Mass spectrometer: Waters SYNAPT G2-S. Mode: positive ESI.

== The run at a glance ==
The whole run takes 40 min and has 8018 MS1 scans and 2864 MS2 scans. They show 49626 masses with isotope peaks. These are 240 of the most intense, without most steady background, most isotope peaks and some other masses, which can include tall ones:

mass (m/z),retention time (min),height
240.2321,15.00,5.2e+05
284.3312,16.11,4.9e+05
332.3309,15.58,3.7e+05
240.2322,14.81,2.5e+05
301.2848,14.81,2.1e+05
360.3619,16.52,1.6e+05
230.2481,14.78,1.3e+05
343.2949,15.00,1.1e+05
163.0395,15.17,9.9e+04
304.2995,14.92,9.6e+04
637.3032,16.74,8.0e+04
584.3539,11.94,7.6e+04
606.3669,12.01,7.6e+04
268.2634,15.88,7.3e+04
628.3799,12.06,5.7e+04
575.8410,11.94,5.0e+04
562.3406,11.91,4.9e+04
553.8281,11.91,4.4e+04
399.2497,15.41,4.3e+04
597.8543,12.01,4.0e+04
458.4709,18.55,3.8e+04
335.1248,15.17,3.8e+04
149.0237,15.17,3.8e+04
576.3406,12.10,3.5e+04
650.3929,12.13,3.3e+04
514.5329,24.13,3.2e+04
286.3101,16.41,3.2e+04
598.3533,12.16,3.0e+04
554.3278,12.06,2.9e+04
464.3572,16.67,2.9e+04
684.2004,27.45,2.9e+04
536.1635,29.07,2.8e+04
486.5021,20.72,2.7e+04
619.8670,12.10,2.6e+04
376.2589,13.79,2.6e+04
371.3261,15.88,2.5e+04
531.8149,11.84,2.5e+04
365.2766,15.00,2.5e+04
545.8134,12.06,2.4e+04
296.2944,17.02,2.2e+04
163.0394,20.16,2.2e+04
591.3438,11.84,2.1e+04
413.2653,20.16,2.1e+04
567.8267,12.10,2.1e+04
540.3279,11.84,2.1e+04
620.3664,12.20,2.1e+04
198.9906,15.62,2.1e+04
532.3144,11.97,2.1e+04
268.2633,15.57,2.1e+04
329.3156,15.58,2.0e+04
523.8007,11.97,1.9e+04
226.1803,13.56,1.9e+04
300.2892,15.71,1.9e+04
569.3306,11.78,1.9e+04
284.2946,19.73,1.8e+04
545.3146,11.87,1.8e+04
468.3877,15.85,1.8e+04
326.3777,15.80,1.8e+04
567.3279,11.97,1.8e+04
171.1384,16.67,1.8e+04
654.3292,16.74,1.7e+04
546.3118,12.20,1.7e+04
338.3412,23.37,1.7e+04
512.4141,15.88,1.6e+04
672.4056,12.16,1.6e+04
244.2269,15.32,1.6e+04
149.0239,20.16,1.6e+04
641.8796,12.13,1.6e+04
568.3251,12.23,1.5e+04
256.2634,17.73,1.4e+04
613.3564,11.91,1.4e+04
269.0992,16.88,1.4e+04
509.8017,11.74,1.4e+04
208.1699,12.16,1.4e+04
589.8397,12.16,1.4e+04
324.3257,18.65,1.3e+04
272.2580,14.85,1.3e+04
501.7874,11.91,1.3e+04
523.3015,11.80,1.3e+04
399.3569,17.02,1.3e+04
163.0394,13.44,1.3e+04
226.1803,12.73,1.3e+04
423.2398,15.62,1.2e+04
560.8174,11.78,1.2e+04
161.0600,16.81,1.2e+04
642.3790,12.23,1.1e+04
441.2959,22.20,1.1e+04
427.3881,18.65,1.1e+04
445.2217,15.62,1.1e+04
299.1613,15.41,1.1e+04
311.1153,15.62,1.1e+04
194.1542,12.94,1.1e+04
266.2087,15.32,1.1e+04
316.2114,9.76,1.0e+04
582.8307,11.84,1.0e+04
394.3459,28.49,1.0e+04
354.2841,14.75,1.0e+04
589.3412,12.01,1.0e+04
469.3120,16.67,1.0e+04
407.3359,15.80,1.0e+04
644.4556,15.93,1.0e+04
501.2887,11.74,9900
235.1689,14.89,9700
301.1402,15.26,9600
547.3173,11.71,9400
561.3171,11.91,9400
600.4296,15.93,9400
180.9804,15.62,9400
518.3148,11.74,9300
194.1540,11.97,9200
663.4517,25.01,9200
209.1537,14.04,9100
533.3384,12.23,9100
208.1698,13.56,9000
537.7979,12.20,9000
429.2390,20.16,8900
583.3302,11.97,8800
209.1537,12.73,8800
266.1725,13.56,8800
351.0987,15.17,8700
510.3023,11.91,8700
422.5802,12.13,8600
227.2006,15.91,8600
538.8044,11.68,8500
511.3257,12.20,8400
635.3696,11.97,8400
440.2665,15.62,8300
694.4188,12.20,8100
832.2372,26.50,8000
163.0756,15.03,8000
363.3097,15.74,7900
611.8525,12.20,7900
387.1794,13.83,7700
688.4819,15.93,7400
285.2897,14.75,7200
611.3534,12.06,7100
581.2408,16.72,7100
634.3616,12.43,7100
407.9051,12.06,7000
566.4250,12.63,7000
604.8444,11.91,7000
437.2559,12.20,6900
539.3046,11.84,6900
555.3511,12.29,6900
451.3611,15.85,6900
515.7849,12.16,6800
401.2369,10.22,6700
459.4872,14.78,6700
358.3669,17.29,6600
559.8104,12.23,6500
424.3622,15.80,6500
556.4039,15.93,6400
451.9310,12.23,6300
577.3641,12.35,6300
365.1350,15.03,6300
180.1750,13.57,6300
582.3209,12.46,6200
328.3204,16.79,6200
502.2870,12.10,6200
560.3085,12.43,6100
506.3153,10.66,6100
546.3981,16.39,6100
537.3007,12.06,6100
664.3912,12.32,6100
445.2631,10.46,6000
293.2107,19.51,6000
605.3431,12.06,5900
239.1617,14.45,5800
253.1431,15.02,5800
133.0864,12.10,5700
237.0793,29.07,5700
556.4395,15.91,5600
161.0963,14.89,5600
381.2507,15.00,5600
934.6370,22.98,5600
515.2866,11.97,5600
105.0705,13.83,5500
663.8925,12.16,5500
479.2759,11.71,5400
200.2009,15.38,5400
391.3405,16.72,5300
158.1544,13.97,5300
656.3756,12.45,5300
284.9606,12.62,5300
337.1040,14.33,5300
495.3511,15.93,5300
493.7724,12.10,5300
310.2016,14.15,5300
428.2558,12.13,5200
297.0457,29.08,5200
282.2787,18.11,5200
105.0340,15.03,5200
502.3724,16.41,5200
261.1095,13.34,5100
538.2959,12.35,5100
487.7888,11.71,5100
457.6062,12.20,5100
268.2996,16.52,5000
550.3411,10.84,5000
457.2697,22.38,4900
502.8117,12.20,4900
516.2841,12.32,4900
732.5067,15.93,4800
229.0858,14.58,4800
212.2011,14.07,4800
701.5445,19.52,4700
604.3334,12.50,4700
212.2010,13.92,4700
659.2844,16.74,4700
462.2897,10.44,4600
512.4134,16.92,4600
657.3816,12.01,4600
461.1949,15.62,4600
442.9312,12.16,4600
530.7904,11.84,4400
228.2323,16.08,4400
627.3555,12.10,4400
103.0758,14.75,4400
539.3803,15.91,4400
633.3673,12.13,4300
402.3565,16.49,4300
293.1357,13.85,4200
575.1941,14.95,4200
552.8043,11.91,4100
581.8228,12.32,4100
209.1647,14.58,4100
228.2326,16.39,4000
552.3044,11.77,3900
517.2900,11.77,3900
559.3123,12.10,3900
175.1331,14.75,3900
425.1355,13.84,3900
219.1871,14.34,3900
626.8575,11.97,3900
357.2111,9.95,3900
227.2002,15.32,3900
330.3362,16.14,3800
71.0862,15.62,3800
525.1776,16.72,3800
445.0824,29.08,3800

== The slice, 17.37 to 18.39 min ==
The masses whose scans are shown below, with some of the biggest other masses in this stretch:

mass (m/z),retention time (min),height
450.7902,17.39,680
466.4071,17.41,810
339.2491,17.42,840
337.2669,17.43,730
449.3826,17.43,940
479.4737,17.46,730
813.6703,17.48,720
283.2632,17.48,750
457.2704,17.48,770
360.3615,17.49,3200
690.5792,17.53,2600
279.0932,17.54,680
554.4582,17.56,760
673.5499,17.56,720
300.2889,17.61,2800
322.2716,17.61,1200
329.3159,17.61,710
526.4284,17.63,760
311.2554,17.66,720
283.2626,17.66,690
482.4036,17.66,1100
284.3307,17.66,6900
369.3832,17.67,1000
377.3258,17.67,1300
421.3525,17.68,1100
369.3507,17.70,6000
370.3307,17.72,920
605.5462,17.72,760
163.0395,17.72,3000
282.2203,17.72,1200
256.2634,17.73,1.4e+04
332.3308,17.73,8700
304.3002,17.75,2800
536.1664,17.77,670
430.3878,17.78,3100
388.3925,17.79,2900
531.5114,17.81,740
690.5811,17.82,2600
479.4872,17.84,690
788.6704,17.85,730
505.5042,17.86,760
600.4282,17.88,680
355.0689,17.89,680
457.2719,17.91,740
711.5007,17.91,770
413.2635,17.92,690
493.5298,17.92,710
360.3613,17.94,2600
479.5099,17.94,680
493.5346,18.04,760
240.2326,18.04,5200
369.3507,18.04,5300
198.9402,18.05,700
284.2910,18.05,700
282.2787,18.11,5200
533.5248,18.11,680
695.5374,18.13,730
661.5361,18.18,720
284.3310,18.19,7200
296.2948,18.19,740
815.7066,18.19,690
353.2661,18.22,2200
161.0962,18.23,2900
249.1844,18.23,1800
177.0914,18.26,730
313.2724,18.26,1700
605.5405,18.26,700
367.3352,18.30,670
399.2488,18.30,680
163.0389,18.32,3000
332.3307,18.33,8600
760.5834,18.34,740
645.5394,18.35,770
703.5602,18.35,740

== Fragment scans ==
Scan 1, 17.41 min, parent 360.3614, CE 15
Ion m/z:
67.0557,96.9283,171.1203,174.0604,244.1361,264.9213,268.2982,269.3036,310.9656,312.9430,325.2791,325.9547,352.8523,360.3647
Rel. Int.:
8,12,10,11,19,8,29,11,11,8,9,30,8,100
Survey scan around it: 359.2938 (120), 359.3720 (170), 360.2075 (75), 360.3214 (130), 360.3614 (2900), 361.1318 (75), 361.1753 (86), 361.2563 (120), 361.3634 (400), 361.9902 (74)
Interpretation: Best ion formula, uncertain: C25H46N+.

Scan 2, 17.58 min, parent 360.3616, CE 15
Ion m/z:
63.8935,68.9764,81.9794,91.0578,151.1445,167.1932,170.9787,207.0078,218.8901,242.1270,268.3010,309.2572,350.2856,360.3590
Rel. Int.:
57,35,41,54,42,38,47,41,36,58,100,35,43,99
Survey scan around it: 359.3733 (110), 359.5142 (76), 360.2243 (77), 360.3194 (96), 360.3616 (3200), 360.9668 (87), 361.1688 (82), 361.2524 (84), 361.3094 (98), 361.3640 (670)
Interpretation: Best ion formula, uncertain: C25H46N+. This spectrum alone may not be enough to confirm it. Some main peaks are unassigned, so the spectrum may be mixed.

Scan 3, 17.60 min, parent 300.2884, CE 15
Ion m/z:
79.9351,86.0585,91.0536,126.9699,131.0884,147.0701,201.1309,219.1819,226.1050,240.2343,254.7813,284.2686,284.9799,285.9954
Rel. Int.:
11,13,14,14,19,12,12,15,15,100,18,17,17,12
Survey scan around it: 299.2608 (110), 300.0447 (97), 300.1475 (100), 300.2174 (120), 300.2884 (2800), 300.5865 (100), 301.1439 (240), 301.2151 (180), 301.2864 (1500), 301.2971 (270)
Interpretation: Best ion formula, uncertain: C18H38NO2+. Some main peaks are unassigned, so the spectrum may be mixed.

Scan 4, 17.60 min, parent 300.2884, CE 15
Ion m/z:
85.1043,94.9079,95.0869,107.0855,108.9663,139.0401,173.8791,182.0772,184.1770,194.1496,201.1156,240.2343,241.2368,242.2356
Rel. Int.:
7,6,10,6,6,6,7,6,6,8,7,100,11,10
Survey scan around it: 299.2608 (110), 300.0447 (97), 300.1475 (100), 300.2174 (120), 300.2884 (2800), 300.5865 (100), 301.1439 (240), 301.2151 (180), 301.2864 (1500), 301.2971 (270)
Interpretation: Best ion formula, uncertain: C18H38NO2+.

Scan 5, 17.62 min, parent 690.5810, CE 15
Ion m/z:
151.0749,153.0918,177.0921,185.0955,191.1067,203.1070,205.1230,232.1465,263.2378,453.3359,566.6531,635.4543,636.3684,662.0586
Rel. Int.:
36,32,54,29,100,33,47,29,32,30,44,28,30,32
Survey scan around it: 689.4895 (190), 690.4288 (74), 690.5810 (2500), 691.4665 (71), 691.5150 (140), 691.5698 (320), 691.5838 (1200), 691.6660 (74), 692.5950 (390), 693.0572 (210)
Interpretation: Formula candidates: C46H76NO3+ 0.28. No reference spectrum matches.

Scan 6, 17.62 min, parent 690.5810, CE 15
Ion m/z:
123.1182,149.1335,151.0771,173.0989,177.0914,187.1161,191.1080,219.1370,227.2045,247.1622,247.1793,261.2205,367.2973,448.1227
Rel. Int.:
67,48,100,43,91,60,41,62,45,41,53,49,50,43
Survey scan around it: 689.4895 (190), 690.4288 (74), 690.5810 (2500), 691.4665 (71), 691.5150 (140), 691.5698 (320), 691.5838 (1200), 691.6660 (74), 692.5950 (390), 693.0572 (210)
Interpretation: By mass alone: 149.1335 C11H17+, 123.1182 C9H15+. No confident formula. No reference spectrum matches.

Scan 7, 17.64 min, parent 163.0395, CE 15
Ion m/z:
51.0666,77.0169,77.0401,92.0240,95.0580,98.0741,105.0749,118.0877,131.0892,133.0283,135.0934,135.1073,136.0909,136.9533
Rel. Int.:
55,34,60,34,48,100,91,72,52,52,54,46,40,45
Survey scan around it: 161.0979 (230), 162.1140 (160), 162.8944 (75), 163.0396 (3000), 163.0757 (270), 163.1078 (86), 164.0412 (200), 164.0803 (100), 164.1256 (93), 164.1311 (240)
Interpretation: Precursor loses CH2O to 133.0283, C3H2O3 to 77.0401. No confident formula. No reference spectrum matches.

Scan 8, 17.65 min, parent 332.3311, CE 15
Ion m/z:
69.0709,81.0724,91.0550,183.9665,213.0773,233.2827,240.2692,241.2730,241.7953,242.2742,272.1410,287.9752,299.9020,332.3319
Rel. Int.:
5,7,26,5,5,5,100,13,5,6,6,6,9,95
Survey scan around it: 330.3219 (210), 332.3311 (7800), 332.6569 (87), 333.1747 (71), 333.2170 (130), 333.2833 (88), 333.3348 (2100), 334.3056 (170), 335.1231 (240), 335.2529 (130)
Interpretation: Tentatively Benzyl-dimethyl-tetradecylammonium, CCCCCCCCCCCCCC[N+](C)(C)Cc1ccccc1 or a related isomer (C23H42N, [M]+). This scan alone may not settle the call. (p = 0.52)

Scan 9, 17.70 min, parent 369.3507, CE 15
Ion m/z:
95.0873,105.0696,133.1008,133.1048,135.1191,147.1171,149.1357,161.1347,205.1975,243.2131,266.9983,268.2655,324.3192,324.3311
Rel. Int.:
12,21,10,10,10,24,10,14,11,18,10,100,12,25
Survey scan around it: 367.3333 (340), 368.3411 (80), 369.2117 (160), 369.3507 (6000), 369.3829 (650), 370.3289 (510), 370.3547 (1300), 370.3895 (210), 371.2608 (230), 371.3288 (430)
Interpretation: Best ion formula, uncertain: C27H45+. This spectrum alone may not be enough to confirm it. Some main peaks are unassigned, so the spectrum may be mixed.

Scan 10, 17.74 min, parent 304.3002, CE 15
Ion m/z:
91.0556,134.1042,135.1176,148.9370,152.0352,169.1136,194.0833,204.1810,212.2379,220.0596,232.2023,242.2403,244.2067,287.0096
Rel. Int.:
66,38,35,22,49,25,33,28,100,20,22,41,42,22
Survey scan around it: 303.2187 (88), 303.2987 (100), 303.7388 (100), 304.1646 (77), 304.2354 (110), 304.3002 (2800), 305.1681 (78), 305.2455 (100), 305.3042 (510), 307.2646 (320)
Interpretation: Tentatively Benzododecinium, CCCCCCCCCCCC[N+](C)(C)Cc1ccccc1 or a related isomer (C21H38N, [M]+). Some main peaks are unassigned, so the spectrum may be mixed.

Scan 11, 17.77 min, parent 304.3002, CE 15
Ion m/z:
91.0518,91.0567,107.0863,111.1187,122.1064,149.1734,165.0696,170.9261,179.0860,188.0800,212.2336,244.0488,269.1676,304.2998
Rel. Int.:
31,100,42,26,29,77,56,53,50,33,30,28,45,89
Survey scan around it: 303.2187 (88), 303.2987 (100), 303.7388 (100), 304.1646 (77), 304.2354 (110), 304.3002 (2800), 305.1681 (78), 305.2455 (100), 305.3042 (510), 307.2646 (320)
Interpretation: Composition C21H38N+; not identified further. This scan alone may not settle the call. Some main peaks are unassigned, so the spectrum may be mixed.

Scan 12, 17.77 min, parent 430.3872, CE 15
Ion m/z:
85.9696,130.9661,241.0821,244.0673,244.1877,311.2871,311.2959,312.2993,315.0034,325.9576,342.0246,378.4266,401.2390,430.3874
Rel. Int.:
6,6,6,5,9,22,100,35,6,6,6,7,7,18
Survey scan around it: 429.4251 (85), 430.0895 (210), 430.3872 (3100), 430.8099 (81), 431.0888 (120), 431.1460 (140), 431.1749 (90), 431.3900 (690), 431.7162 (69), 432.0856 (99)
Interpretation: Formula candidates: C25H52NO4+ 0.25. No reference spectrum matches.

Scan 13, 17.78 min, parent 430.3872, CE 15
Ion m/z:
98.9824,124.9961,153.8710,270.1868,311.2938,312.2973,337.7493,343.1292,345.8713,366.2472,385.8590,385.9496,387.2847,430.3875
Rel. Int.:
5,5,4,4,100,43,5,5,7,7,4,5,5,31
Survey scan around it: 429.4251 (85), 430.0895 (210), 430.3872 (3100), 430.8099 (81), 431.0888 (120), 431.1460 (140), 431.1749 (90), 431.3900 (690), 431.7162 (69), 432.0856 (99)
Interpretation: Formula candidates: C25H52NO4+ 0.20. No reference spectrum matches.

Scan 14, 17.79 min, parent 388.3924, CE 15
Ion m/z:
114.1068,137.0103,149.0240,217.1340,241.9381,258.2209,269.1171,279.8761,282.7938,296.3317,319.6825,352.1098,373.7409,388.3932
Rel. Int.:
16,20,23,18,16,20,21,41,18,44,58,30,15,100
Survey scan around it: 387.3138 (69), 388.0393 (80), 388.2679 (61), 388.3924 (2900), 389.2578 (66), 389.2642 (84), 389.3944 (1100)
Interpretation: Best ion formula, uncertain: C27H50N+. This scan alone may not settle the call. Some main peaks are unassigned, so the spectrum may be mixed.

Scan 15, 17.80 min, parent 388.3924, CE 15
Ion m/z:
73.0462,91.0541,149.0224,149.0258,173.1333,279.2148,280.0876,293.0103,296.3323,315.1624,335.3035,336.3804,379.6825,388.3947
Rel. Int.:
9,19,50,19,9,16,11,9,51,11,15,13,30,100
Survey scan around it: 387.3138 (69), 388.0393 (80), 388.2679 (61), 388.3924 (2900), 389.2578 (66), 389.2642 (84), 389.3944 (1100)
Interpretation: Tentatively N-Benzyldimethylstearyl ammonium, CCCCCCCCCCCCCCCCCC[N+](C)(C)Cc1ccccc1 or a related isomer (C27H50N, [M]+).

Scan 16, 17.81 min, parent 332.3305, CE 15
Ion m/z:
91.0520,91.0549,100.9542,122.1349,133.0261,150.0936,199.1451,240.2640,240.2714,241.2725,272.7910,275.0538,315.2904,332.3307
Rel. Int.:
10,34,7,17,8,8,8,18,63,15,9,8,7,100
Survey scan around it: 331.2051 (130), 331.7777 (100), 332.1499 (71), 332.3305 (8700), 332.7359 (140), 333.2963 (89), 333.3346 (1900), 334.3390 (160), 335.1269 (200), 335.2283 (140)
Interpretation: Best ion formula, uncertain: C23H42N+.

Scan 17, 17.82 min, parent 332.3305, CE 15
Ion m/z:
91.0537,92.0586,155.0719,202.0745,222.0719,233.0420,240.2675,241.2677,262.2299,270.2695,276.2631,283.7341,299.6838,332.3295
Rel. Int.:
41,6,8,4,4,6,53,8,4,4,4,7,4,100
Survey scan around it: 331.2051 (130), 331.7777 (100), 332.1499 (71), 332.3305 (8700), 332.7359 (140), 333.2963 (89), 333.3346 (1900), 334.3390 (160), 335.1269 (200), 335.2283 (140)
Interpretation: Tentatively Benzyl-dimethyl-tetradecylammonium, CCCCCCCCCCCCCC[N+](C)(C)Cc1ccccc1 or a related isomer (C23H42N, [M]+). (p = 0.57) Likely class: Benzene and substituted derivatives.

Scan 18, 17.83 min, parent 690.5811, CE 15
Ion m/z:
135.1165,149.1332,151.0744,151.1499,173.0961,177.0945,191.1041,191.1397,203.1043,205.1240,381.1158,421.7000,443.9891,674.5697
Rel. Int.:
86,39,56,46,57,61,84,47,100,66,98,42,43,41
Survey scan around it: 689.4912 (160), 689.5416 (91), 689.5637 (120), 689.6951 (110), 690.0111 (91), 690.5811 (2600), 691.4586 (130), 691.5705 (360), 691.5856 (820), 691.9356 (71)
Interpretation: By mass alone: 149.1332 C11H17+. No confident formula. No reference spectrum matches.

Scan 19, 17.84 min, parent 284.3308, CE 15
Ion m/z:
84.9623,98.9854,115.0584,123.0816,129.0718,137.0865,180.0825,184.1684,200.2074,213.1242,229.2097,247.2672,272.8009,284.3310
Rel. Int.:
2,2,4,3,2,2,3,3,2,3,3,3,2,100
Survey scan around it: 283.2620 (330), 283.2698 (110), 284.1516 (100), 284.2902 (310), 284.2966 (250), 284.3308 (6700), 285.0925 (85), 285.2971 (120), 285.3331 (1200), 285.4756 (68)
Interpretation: No confident formula. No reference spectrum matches.

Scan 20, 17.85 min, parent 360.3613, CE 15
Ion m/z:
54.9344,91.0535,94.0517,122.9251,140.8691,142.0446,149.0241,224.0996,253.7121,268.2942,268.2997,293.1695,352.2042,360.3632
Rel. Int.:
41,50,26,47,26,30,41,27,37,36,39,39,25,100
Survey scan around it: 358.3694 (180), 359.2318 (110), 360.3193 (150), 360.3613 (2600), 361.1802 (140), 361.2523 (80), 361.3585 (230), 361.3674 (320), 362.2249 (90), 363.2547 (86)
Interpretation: Composition C25H46N+; not identified further. This scan alone may not settle the call. Some main peaks are unassigned, so the spectrum may be mixed.

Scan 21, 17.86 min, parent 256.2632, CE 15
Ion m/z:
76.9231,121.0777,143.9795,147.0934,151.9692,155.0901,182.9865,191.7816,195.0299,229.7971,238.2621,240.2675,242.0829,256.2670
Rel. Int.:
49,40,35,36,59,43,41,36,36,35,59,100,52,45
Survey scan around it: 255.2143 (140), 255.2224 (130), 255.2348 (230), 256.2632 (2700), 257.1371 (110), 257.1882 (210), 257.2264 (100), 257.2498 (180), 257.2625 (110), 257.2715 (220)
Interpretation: Best ion formula, uncertain: C16H34NO+. Some main peaks are unassigned, so the spectrum may be mixed.

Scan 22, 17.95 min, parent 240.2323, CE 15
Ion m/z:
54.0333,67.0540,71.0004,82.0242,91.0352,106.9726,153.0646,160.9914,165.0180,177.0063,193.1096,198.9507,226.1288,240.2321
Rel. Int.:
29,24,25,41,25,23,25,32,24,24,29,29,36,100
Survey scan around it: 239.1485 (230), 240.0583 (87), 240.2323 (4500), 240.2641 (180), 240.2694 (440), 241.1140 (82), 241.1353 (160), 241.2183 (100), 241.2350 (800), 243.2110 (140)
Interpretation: By mass alone: 54.0333 C3H4N+. No confident formula. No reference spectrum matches.

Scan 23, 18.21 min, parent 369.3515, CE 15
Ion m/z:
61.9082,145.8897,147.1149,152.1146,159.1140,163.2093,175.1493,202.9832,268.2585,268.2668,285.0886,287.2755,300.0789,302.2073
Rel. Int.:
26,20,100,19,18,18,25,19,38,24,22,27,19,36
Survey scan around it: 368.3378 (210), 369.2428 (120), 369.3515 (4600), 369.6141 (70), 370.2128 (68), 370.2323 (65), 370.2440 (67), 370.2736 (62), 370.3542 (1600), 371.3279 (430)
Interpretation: Best ion formula, uncertain: C27H45+. This spectrum alone may not be enough to confirm it. Some main peaks are unassigned, so the spectrum may be mixed.

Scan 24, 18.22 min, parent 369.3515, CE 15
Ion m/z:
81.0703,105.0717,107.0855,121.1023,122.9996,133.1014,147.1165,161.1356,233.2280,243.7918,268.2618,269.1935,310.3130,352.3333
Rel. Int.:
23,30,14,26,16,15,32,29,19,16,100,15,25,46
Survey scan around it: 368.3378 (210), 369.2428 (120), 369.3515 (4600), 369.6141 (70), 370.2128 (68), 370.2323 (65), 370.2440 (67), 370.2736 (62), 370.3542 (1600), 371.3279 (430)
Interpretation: Best ion formula, uncertain: C27H45+. This spectrum alone may not be enough to confirm it. Some main peaks are unassigned, so the spectrum may be mixed.

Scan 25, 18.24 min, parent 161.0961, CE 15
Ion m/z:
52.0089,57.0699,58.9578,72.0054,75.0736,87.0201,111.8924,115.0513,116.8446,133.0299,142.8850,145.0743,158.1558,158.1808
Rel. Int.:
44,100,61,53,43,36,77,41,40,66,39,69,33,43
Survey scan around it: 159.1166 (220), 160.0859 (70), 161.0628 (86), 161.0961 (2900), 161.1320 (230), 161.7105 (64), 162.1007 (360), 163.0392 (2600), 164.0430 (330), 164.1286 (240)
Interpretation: No confident formula. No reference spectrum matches.

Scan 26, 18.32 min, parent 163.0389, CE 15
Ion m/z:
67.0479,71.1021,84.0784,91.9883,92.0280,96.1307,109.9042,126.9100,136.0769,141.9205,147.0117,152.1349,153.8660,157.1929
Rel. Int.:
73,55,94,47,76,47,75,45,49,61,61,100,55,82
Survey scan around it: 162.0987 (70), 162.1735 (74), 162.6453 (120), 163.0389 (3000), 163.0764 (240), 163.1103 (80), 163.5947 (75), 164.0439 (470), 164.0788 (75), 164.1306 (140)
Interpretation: Composition C9H7O3+; not identified further. This scan alone may not settle the call. Some main peaks are unassigned, so the spectrum may be mixed.

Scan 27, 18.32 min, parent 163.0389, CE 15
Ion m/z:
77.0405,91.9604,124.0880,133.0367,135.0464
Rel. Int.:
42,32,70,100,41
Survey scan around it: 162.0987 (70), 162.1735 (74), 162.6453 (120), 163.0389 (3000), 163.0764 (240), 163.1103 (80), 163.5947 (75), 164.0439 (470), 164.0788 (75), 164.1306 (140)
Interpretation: Composition C9H7O3+; not identified further. This scan alone may not settle the call. Some main peaks are unassigned, so the spectrum may be mixed.

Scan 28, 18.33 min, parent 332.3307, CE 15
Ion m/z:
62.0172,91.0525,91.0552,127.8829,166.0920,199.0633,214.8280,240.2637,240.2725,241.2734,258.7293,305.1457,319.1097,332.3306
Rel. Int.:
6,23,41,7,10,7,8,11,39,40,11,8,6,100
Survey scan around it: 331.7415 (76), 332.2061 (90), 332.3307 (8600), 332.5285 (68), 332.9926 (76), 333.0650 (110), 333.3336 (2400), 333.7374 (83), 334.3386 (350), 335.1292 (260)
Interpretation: Best ion formula, uncertain: C23H42N+. This scan alone may not settle the call.

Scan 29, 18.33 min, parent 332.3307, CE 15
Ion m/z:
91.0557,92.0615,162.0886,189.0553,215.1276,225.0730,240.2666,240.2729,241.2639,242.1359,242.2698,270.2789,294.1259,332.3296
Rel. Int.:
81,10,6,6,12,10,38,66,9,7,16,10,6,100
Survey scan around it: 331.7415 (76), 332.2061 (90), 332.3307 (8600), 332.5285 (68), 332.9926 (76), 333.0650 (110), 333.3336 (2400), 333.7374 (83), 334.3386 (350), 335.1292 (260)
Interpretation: Tentatively Benzyl-dimethyl-tetradecylammonium, CCCCCCCCCCCCCC[N+](C)(C)Cc1ccccc1 or a related isomer (C23H42N, [M]+).

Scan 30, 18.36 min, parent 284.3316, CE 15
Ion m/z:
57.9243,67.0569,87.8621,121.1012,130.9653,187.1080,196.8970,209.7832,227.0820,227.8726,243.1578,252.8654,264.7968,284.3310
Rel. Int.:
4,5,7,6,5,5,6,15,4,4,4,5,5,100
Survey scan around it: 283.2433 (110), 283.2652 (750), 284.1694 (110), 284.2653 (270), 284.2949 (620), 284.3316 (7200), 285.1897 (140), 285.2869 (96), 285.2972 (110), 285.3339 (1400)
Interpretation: No confident formula. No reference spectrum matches.

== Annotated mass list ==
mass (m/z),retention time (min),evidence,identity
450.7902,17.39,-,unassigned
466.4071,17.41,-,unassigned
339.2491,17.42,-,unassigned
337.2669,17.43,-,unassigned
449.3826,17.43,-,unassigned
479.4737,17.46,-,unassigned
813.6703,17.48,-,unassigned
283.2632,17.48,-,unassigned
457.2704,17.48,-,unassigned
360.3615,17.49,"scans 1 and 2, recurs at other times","tentatively C25H46N+ (perhaps background, or a peak's tail)"
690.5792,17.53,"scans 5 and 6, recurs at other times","unassigned (perhaps background, or a peak's tail)"
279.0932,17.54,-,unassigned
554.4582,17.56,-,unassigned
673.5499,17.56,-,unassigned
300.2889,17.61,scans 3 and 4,tentatively C18H38NO2+ (the spectrum may be mixed)
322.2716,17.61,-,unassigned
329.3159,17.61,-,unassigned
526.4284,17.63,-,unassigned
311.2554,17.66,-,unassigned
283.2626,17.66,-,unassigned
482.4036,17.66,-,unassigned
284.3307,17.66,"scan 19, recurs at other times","unassigned (perhaps background, or a peak's tail)"
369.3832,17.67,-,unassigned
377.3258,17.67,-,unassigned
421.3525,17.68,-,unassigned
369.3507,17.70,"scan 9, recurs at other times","tentatively C27H45+ (the spectrum may be mixed) (perhaps background, or a peak's tail)"
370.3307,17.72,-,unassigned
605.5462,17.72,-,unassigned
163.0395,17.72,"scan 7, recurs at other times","unassigned (perhaps background, or a peak's tail)"
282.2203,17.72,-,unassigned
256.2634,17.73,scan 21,tentatively C16H34NO+ (the spectrum may be mixed)
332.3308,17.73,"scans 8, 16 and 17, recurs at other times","tentatively Benzyl-dimethyl-tetradecylammonium or an isomer, C23H42N [M]+, usually a lab contaminant (perhaps background, or a peak's tail)"
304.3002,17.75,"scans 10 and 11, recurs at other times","tentatively Benzododecinium or an isomer, C21H38N [M]+ (the spectrum may be mixed), usually a lab contaminant (perhaps background, or a peak's tail)"
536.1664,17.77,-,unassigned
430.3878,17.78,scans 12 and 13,unassigned
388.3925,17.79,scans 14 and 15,"tentatively N-Benzyldimethylstearyl ammonium or an isomer, C27H50N [M]+, usually a lab contaminant"
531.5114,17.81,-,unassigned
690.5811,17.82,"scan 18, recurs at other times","unassigned (perhaps background, or a peak's tail)"
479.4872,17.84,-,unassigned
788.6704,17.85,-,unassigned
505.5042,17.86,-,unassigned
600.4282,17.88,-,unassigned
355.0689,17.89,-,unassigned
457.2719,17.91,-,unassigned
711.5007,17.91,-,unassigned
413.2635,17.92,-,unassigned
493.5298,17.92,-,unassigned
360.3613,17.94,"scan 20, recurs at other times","probably C25H46N+ (the spectrum may be mixed) (perhaps background, or a peak's tail)"
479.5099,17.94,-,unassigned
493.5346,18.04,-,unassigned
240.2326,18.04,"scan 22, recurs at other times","unassigned (perhaps background, or a peak's tail)"
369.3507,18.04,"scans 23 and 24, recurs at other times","tentatively C27H45+ (the spectrum may be mixed) (perhaps background, or a peak's tail)"
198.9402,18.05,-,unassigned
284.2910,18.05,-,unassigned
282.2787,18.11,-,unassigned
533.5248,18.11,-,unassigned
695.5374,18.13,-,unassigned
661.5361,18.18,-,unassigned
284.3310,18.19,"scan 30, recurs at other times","unassigned (perhaps background, or a peak's tail)"
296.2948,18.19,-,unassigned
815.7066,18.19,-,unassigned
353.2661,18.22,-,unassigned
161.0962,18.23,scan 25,unassigned
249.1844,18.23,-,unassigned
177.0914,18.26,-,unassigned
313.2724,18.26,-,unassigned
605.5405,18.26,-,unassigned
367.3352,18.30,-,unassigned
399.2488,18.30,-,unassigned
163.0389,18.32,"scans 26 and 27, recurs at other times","probably C9H7O3+ (the spectrum may be mixed) (perhaps background, or a peak's tail)"
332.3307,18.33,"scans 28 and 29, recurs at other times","tentatively Benzyl-dimethyl-tetradecylammonium or an isomer, C23H42N [M]+, usually a lab contaminant (perhaps background, or a peak's tail)"
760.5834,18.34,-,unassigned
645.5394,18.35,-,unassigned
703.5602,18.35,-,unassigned